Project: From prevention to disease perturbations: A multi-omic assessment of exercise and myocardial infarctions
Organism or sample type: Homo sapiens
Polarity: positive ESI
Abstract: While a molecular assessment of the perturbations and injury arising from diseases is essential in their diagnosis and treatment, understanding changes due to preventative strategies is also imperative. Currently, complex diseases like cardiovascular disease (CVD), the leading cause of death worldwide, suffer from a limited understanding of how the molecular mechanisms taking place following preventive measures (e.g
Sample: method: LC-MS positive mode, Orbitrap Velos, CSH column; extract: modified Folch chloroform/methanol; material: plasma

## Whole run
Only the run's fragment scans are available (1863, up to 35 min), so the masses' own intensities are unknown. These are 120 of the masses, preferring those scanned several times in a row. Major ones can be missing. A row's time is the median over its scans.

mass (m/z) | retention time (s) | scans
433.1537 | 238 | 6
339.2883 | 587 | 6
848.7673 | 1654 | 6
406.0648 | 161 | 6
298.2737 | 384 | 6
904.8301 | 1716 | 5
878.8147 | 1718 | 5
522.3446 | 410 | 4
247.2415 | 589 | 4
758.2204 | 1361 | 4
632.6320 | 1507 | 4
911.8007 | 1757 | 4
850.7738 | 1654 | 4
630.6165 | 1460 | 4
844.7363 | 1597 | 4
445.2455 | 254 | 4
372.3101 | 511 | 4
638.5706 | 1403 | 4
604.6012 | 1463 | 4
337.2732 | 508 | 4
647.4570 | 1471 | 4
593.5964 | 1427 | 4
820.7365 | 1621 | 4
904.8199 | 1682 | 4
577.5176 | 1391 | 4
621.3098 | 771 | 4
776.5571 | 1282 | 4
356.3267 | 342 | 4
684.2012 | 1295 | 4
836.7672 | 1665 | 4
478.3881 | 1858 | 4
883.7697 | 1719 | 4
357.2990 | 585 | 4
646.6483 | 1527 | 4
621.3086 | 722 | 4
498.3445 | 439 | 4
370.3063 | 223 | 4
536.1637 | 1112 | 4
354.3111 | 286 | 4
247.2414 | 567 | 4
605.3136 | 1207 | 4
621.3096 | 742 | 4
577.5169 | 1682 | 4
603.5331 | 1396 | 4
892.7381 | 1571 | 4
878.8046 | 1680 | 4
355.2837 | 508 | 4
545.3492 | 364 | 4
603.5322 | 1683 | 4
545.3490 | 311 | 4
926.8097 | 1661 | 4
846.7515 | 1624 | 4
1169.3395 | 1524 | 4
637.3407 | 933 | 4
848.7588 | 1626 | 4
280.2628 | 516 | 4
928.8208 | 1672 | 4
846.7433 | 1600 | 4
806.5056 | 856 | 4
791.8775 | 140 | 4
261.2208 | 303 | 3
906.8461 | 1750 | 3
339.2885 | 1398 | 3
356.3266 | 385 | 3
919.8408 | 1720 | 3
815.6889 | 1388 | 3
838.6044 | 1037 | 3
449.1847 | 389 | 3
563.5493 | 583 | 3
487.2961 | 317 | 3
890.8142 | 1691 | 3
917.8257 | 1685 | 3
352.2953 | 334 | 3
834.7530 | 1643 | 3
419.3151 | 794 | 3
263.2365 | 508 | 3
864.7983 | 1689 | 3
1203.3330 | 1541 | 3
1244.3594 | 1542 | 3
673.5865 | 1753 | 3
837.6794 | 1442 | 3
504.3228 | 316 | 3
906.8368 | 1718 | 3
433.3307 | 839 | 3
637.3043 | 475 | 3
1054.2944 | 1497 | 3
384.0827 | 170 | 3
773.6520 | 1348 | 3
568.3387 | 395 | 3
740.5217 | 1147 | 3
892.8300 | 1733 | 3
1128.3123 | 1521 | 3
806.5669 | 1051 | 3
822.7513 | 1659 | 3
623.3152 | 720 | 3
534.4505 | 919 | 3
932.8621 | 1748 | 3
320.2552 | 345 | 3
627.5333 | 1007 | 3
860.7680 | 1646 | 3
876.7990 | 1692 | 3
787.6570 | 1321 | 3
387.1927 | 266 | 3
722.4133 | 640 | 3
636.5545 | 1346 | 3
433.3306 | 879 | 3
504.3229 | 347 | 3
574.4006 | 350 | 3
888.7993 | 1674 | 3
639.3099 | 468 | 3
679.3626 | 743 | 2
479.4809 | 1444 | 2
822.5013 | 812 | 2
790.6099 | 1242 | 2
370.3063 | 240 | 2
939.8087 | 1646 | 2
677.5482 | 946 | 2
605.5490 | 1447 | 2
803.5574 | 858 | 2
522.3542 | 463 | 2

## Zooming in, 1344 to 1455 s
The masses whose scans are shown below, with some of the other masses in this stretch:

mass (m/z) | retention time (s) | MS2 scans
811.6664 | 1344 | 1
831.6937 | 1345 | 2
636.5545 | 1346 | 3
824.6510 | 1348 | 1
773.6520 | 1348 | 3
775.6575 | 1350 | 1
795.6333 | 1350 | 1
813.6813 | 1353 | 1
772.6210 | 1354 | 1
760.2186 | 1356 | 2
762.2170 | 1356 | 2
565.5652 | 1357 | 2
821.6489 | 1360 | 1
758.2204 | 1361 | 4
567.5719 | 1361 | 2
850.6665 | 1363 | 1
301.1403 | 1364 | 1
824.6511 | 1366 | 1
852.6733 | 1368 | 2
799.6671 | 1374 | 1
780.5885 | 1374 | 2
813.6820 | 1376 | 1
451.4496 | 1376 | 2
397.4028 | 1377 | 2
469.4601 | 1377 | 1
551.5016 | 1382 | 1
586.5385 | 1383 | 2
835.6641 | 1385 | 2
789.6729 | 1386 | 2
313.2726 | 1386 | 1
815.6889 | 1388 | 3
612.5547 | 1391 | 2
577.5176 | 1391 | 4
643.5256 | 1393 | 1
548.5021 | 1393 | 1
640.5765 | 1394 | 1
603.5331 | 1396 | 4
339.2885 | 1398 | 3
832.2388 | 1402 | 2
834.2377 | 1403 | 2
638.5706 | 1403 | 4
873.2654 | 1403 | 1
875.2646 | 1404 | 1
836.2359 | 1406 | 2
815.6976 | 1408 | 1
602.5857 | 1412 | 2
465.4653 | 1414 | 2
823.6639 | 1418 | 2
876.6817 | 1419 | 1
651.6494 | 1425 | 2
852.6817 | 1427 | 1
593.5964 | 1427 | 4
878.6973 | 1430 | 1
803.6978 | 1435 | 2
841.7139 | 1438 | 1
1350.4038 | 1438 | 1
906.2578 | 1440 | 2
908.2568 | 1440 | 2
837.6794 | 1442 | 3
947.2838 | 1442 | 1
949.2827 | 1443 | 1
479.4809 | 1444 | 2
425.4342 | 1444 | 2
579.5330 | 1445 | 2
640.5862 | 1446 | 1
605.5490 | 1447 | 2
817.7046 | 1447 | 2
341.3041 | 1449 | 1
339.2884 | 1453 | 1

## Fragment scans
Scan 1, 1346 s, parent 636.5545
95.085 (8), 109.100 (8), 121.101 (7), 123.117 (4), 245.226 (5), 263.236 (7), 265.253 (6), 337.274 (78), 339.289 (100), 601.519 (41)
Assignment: [M+NH4]+ of DG 18:1_18:2, C39H70O5 (rule-based lipid annotation). Chain lengths come from the fragments; sn-positions and double-bond positions are open.
Peaks: m/z 95.085 C7H11+ | m/z 109.100 C8H13+ | m/z 121.101 C9H13+ | m/z 123.117 C9H15+ | m/z 245.226 C18H29+ | m/z 265.253 C18H33O+ | m/z 337.274 C21H37O3+ | m/z 339.289 C21H39O3+ | m/z 601.519 C39H69O4+

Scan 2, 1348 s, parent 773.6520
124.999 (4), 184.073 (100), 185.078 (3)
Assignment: Lipid: SM 39:1;O2 (C44H89N2O6P, [M+H]+).
Peaks: m/z 184.073 C5H15NO4P+

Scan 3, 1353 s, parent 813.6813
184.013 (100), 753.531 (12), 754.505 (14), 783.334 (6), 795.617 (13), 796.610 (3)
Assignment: Probably SM 42:2;O2, C47H93N2O6P, as [M+H]+. This scan alone may not settle the call.

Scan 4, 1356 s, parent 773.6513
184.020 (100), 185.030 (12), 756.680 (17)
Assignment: Ion formula probably C44H90N2O6P+.

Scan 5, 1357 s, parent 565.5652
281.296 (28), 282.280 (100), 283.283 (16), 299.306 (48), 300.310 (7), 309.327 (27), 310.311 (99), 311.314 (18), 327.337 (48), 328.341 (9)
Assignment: Likely N-[2-(hexadecanoylamino)ethyl]octadecanamide, CCCCCCCCCCCCCCCCCC(=O)NCCNC(=O)CCCCCCCCCCCCCCC or a close isomer (C36H72N2O2, [M+H]+). Likely class: Fatty Acyls.
Peaks: m/z 281.296 C18H37N2+ | m/z 282.280 C18H36NO+ | m/z 299.306 C18H39N2O+ | m/z 309.327 C20H41N2+ | m/z 310.311 C20H40NO+ | m/z 327.337 C20H43N2O+

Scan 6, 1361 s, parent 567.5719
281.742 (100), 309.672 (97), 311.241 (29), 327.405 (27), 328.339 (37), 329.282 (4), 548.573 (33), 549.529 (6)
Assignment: Ion formula probably C36H73N2O2+. The selected precursor is its M+2 isotope peak.

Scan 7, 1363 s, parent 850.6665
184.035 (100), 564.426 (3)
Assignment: Composition C50H93NO7P+; not identified further. This scan alone may not settle the call.

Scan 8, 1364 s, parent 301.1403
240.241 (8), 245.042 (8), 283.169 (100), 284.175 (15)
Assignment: Ion formula probably C16H22NaO4+. This scan alone may not settle the call.

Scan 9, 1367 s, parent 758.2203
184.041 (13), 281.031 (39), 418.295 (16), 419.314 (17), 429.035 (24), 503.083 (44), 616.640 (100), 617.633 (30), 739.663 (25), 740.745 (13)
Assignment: Likely siloxane background ion. This scan alone may not settle the call.

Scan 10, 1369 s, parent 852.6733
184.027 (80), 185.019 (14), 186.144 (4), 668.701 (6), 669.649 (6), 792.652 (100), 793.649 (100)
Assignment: Ion formula probably C50H93NO7P+. The selected precursor is its M+2 isotope peak.

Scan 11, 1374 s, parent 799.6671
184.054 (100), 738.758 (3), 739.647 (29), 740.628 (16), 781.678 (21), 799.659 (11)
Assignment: Ion formula probably C46H92N2O6P+. This scan alone may not settle the call. Much of the strong signal is not assigned to this ion.

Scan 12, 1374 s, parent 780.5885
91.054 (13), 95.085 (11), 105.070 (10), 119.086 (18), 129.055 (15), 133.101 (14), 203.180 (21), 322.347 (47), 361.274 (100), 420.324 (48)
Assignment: Composition C45H83NO7P+; not identified further. Likely class: Glycerophospholipids.
Peaks: m/z 91.054 C7H7+ | m/z 95.085 C7H11+ | m/z 105.070 C8H9+ | m/z 119.086 C9H11+ | m/z 129.055 C6H9O3+ | m/z 133.101 C10H13+ | m/z 203.180 C15H23+ | m/z 322.347 C22H44N+ | m/z 361.274 C23H37O3+ | m/z 420.324 C22H47NO4P+

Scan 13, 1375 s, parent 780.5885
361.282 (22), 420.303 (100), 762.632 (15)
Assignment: Ion formula probably C45H83NO7P+. Likely class: Glycerophospholipids.

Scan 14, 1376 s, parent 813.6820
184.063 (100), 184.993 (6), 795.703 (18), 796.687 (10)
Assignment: Probably SM 42:2;O2, C47H93N2O6P, as [M+H]+. This scan alone may not settle the call.
Peaks: m/z 184.063 C11H8N2O+•

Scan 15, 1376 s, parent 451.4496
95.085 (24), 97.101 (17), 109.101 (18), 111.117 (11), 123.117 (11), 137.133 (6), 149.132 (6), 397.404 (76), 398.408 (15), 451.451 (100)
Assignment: Ion formula probably C30H59O2+. This ion alone may not settle the call.
Peaks: m/z 95.085 C7H11+ | m/z 97.101 C7H13+ | m/z 109.101 C8H13+ | m/z 111.117 C8H15+ | m/z 123.117 C9H15+ | m/z 137.133 C10H17+ | m/z 149.132 C11H17+ | m/z 397.404 C26H53O2+ | m/z 451.451 C30H59O2+ (precursor)

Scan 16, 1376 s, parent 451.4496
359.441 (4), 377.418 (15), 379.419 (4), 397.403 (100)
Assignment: Ion formula probably C30H59O2+. This ion alone may not settle the call.
Peaks: m/z 397.403 C26H53O2+

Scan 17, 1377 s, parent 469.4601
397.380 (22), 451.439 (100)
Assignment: Composition C30H61O3+; not identified further. This scan alone may not settle the call. Much of the strong signal is not assigned to this ion.

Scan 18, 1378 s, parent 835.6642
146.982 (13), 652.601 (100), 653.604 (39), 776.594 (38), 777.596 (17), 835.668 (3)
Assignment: Lipid SM 42:2;O2 (C47H93N2O6P, [M+Na]+); chains and positions are not fixed.
Peaks: m/z 146.982 C2H5NaO4P+ | m/z 776.594 C44H84NNaO6P+ | m/z 835.668 C47H93N2NaO6P+ (precursor)

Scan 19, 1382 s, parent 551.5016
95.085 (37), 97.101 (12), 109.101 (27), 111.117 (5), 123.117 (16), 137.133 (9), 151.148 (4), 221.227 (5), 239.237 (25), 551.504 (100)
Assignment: Composition C35H67O4+; not identified further. Likely class: Glycerolipids.
Peaks: m/z 95.085 C7H11+ | m/z 97.101 C7H13+ | m/z 109.101 C8H13+ | m/z 111.117 C8H15+ | m/z 123.117 C9H15+ | m/z 137.133 C10H17+ | m/z 151.148 C11H19+ | m/z 221.227 C16H29+ | m/z 239.237 C16H31O+ | m/z 551.504 C35H67O4+ (precursor)

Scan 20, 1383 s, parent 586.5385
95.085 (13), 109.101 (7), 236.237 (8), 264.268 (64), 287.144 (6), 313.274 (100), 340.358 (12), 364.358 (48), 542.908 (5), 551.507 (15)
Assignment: Composition C35H72NO5+; not identified further. Likely class: Glycerolipids.
Peaks: m/z 95.085 C7H11+ | m/z 109.101 C8H13+ | m/z 236.237 C16H30N+ | m/z 264.268 C18H34N+ | m/z 313.274 C19H37O3+ | m/z 340.358 C22H46NO+

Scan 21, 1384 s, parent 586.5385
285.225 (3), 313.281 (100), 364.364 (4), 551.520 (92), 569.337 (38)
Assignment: Ion formula probably C35H72NO5+. Much of the strong signal is not assigned to this ion.

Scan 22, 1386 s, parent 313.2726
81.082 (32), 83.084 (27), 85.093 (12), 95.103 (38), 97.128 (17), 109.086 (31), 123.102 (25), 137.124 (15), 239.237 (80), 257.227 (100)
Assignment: Ion formula probably C19H37O3+. May be an in-source fragment.

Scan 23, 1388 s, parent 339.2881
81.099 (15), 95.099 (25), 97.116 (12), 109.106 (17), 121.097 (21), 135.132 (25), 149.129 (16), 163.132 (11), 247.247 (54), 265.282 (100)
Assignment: Ion formula probably C21H39O3+. This scan alone may not settle the call. Much of the strong signal is not assigned to this ion.

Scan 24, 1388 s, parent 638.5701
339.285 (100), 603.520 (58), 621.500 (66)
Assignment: Ion formula probably C39H76NO5+. Much of the strong signal is not assigned to this ion.

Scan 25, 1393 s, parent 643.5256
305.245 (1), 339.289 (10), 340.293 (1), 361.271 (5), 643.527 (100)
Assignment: Likely formula C39H72O5 ([M+Na]+, ion C39H72NaO5+). Likely class: Glycerolipids.
Peaks: m/z 305.245 C18H34NaO2+ | m/z 339.289 C21H39O3+ | m/z 361.271 C21H38NaO3+ | m/z 643.527 C39H72NaO5+ (precursor)

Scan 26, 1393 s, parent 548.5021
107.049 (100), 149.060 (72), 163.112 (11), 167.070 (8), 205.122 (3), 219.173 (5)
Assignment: Likely Irganox 1076, CCCCCCCCCCCCCCCCCCOC(=O)CCc1cc(C(C)(C)C)c(O)c(C(C)(C)C)c1 or a close isomer (C35H62O3, [M+NH4]+). Likely class: Fatty Acyls.
Peaks: m/z 107.049 C7H7O+ | m/z 149.060 C9H9O2+ | m/z 163.112 C11H15O+ | m/z 167.070 C9H11O3+ | m/z 219.173 C15H23O+

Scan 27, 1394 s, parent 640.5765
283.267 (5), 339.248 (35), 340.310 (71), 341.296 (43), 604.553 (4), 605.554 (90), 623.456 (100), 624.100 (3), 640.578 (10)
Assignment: Ion formula probably C39H76NO5+. The selected precursor is its M+2 isotope peak.

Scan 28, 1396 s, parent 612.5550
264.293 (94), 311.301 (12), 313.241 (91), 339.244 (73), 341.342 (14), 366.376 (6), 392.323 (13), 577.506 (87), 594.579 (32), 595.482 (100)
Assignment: Ion formula probably C37H74NO5+. This scan alone may not settle the call.

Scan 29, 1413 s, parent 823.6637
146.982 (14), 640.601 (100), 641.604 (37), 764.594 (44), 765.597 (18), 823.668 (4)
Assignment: Likely formula C46H93N2O6P ([M+Na]+, ion C46H93N2NaO6P+). Likely class: Sphingolipids.
Peaks: m/z 146.982 C2H5NaO4P+ | m/z 764.594 C43H84NNaO6P+ | m/z 823.668 C46H93N2NaO6P+ (precursor)

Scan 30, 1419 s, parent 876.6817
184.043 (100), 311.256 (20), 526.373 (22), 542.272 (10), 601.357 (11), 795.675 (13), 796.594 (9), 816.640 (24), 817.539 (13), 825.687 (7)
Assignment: Ion formula probably C52H95NO7P+. Likely class: Glycerophospholipids. This scan alone may not settle the call.
Peaks: m/z 816.640 C50H89O6P+•

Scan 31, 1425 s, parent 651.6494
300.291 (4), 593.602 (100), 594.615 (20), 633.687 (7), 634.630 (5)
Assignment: Likely inorganic or metal-containing ion. This scan alone may not settle the call.

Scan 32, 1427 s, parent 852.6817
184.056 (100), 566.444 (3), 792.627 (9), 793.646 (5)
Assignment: Ion formula probably C50H95NO7P+. This scan alone may not settle the call.

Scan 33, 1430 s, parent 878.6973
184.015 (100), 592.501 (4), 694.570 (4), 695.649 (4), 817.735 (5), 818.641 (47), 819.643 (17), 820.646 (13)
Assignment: Tentatively the lipid PC O-44:5 (C52H96NO7P, [M+H]+). This scan alone may not settle the call.
Peaks: m/z 184.015 C7H7NO3P+ | m/z 695.649 C51H83+ | m/z 818.641 C49H89NO6P+

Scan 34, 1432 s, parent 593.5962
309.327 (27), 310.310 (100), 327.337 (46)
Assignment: Likely CCCCCCCCCCCCCCCCCC(=O)NCCNC(=O)CCCCCCCCCCCCCCCCC or a close isomer (C38H76N2O2, [M+H]+). Likely class: Fatty Acyls.
Peaks: m/z 309.327 C20H41N2+ | m/z 310.310 C20H40NO+ | m/z 327.337 C20H43N2O+

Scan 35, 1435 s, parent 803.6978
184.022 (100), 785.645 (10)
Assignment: Composition C46H96N2O6P+; not identified further. This scan alone may not settle the call. Much of the strong signal is not assigned to this ion.

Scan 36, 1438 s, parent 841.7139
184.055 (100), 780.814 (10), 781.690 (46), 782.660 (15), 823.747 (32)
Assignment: Ion formula probably C49H98N2O6P+. This scan alone may not settle the call. Much of the strong signal is not assigned to this ion.

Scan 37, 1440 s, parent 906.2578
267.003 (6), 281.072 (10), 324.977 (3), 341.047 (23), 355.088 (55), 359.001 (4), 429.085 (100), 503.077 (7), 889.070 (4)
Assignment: Likely siloxane background ion.

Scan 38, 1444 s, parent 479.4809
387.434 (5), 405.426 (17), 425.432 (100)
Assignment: Ion formula probably C32H63O2+. This ion alone may not settle the call.

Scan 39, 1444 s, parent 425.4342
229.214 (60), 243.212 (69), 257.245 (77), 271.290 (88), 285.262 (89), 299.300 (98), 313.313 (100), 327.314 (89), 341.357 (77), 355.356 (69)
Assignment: Ion formula probably C28H57O2+. Much of the strong signal is not assigned to this ion.

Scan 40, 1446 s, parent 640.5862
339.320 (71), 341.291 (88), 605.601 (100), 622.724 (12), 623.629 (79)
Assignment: Ion formula probably C39H78NO5+. Much of the strong signal is not assigned to this ion.

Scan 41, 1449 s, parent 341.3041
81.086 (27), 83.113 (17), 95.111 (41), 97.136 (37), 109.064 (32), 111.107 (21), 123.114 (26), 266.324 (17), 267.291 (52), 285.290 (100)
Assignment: Ion formula probably C21H41O3+. This scan alone may not settle the call. Much of the strong signal is not assigned to this ion.

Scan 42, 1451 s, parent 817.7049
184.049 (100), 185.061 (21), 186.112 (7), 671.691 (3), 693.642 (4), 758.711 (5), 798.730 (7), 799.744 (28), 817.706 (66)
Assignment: Tentatively the lipid SM 42:1;O2 (C47H95N2O6P, [M+H]+). The selected precursor is its M+2 isotope peak.

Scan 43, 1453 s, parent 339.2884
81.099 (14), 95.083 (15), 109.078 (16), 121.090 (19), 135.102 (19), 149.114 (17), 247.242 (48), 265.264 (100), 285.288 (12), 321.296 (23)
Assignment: Ion formula probably C21H39O3+. Much of the strong signal is not assigned to this ion.

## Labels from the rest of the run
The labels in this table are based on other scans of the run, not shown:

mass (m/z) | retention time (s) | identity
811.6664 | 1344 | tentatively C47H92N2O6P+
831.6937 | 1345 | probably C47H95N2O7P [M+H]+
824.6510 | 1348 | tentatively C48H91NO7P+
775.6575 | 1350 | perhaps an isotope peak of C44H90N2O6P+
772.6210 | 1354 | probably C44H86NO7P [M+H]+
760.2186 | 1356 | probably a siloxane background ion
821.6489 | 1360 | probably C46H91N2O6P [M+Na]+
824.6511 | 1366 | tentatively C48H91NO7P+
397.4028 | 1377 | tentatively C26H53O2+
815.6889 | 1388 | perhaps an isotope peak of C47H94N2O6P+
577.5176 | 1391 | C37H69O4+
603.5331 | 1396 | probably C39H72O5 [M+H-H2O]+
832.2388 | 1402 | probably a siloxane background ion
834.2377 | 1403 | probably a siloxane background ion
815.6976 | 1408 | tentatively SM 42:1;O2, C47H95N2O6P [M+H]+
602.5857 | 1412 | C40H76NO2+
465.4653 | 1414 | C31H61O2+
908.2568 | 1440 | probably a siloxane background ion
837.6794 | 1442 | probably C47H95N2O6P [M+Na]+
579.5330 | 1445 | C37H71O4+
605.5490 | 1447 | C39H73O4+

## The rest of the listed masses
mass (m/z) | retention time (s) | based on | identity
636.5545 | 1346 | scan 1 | DG 18:1_18:2, C39H70O5 [M+NH4]+
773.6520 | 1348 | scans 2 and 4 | SM 39:1;O2, C44H89N2O6P [M+H]+
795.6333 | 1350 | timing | probably [M+Na]+ of the molecule that gives 773.6520 (SM 39:1;O2)
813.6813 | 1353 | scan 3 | likely SM 42:2;O2, C47H93N2O6P [M+H]+
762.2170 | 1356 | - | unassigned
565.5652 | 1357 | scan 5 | likely N-[2-(hexadecanoylamino)ethyl]octadecanamide or an isomer, C36H72N2O2 [M+H]+, usually a lab contaminant
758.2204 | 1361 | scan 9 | probably a siloxane background ion
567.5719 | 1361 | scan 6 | perhaps an isotope peak of C36H73N2O2+
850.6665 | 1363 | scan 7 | probably C50H93NO7P+
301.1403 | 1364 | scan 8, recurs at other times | tentatively C16H22NaO4+ (perhaps background, or a peak's tail)
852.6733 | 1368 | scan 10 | perhaps an isotope peak of C50H93NO7P+
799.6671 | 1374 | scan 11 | tentatively C46H92N2O6P+ (the spectrum may be mixed)
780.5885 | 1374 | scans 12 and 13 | C45H83NO7P+
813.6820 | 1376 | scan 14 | likely SM 42:2;O2, C47H93N2O6P [M+H]+
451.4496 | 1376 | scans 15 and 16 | tentatively C30H59O2+
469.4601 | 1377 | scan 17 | probably C30H61O3+ (the spectrum may be mixed)
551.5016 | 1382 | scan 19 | C35H67O4+
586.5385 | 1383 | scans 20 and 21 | C35H72NO5+
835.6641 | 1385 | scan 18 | SM 42:2;O2, C47H93N2O6P [M+Na]+
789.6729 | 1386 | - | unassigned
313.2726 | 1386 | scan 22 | tentatively C19H37O3+
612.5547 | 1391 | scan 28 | tentatively C37H74NO5+
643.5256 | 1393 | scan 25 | probably C39H72O5 [M+Na]+
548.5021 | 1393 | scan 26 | likely Irganox 1076 or an isomer, C35H62O3 [M+NH4]+, usually a lab contaminant
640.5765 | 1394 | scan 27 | perhaps an isotope peak of C39H76NO5+
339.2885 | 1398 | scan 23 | tentatively C21H39O3+ (the spectrum may be mixed)
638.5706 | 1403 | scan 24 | tentatively C39H76NO5+ (the spectrum may be mixed)
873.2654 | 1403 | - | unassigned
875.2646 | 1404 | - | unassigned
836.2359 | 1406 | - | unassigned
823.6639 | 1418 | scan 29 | probably C46H93N2O6P [M+Na]+
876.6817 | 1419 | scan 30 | tentatively C52H95NO7P+
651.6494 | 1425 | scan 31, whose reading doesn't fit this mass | unassigned
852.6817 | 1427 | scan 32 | tentatively C50H95NO7P+
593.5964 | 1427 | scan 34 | likely CCCCCCCCCCCCCCCCCC(=O)NCCNC(=O)CCCCCCCCCCCCCCCCC or an isomer, C38H76N2O2 [M+H]+, usually a lab contaminant
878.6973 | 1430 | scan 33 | tentatively PC O-44:5, C52H96NO7P [M+H]+
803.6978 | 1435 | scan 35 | probably C46H96N2O6P+ (the spectrum may be mixed)
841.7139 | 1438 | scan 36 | tentatively C49H98N2O6P+ (the spectrum may be mixed)
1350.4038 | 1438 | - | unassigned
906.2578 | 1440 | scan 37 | probably a siloxane background ion
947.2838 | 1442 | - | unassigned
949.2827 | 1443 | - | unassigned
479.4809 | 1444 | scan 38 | tentatively C32H63O2+
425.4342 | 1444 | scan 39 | tentatively C28H57O2+ (the spectrum may be mixed)
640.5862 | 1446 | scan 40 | tentatively C39H78NO5+ (the spectrum may be mixed)
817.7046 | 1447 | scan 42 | perhaps an isotope peak of C47H96N2O6P+
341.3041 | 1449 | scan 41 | tentatively C21H41O3+ (the spectrum may be mixed)
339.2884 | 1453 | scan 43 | tentatively C21H39O3+ (the spectrum may be mixed)

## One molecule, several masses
- At 1348 s, 2 masses probably come from one molecule, SM 39:1;O2 (C44H89N2O6P): 773.6520 [M+H]+ and 795.6333 [M+Na]+.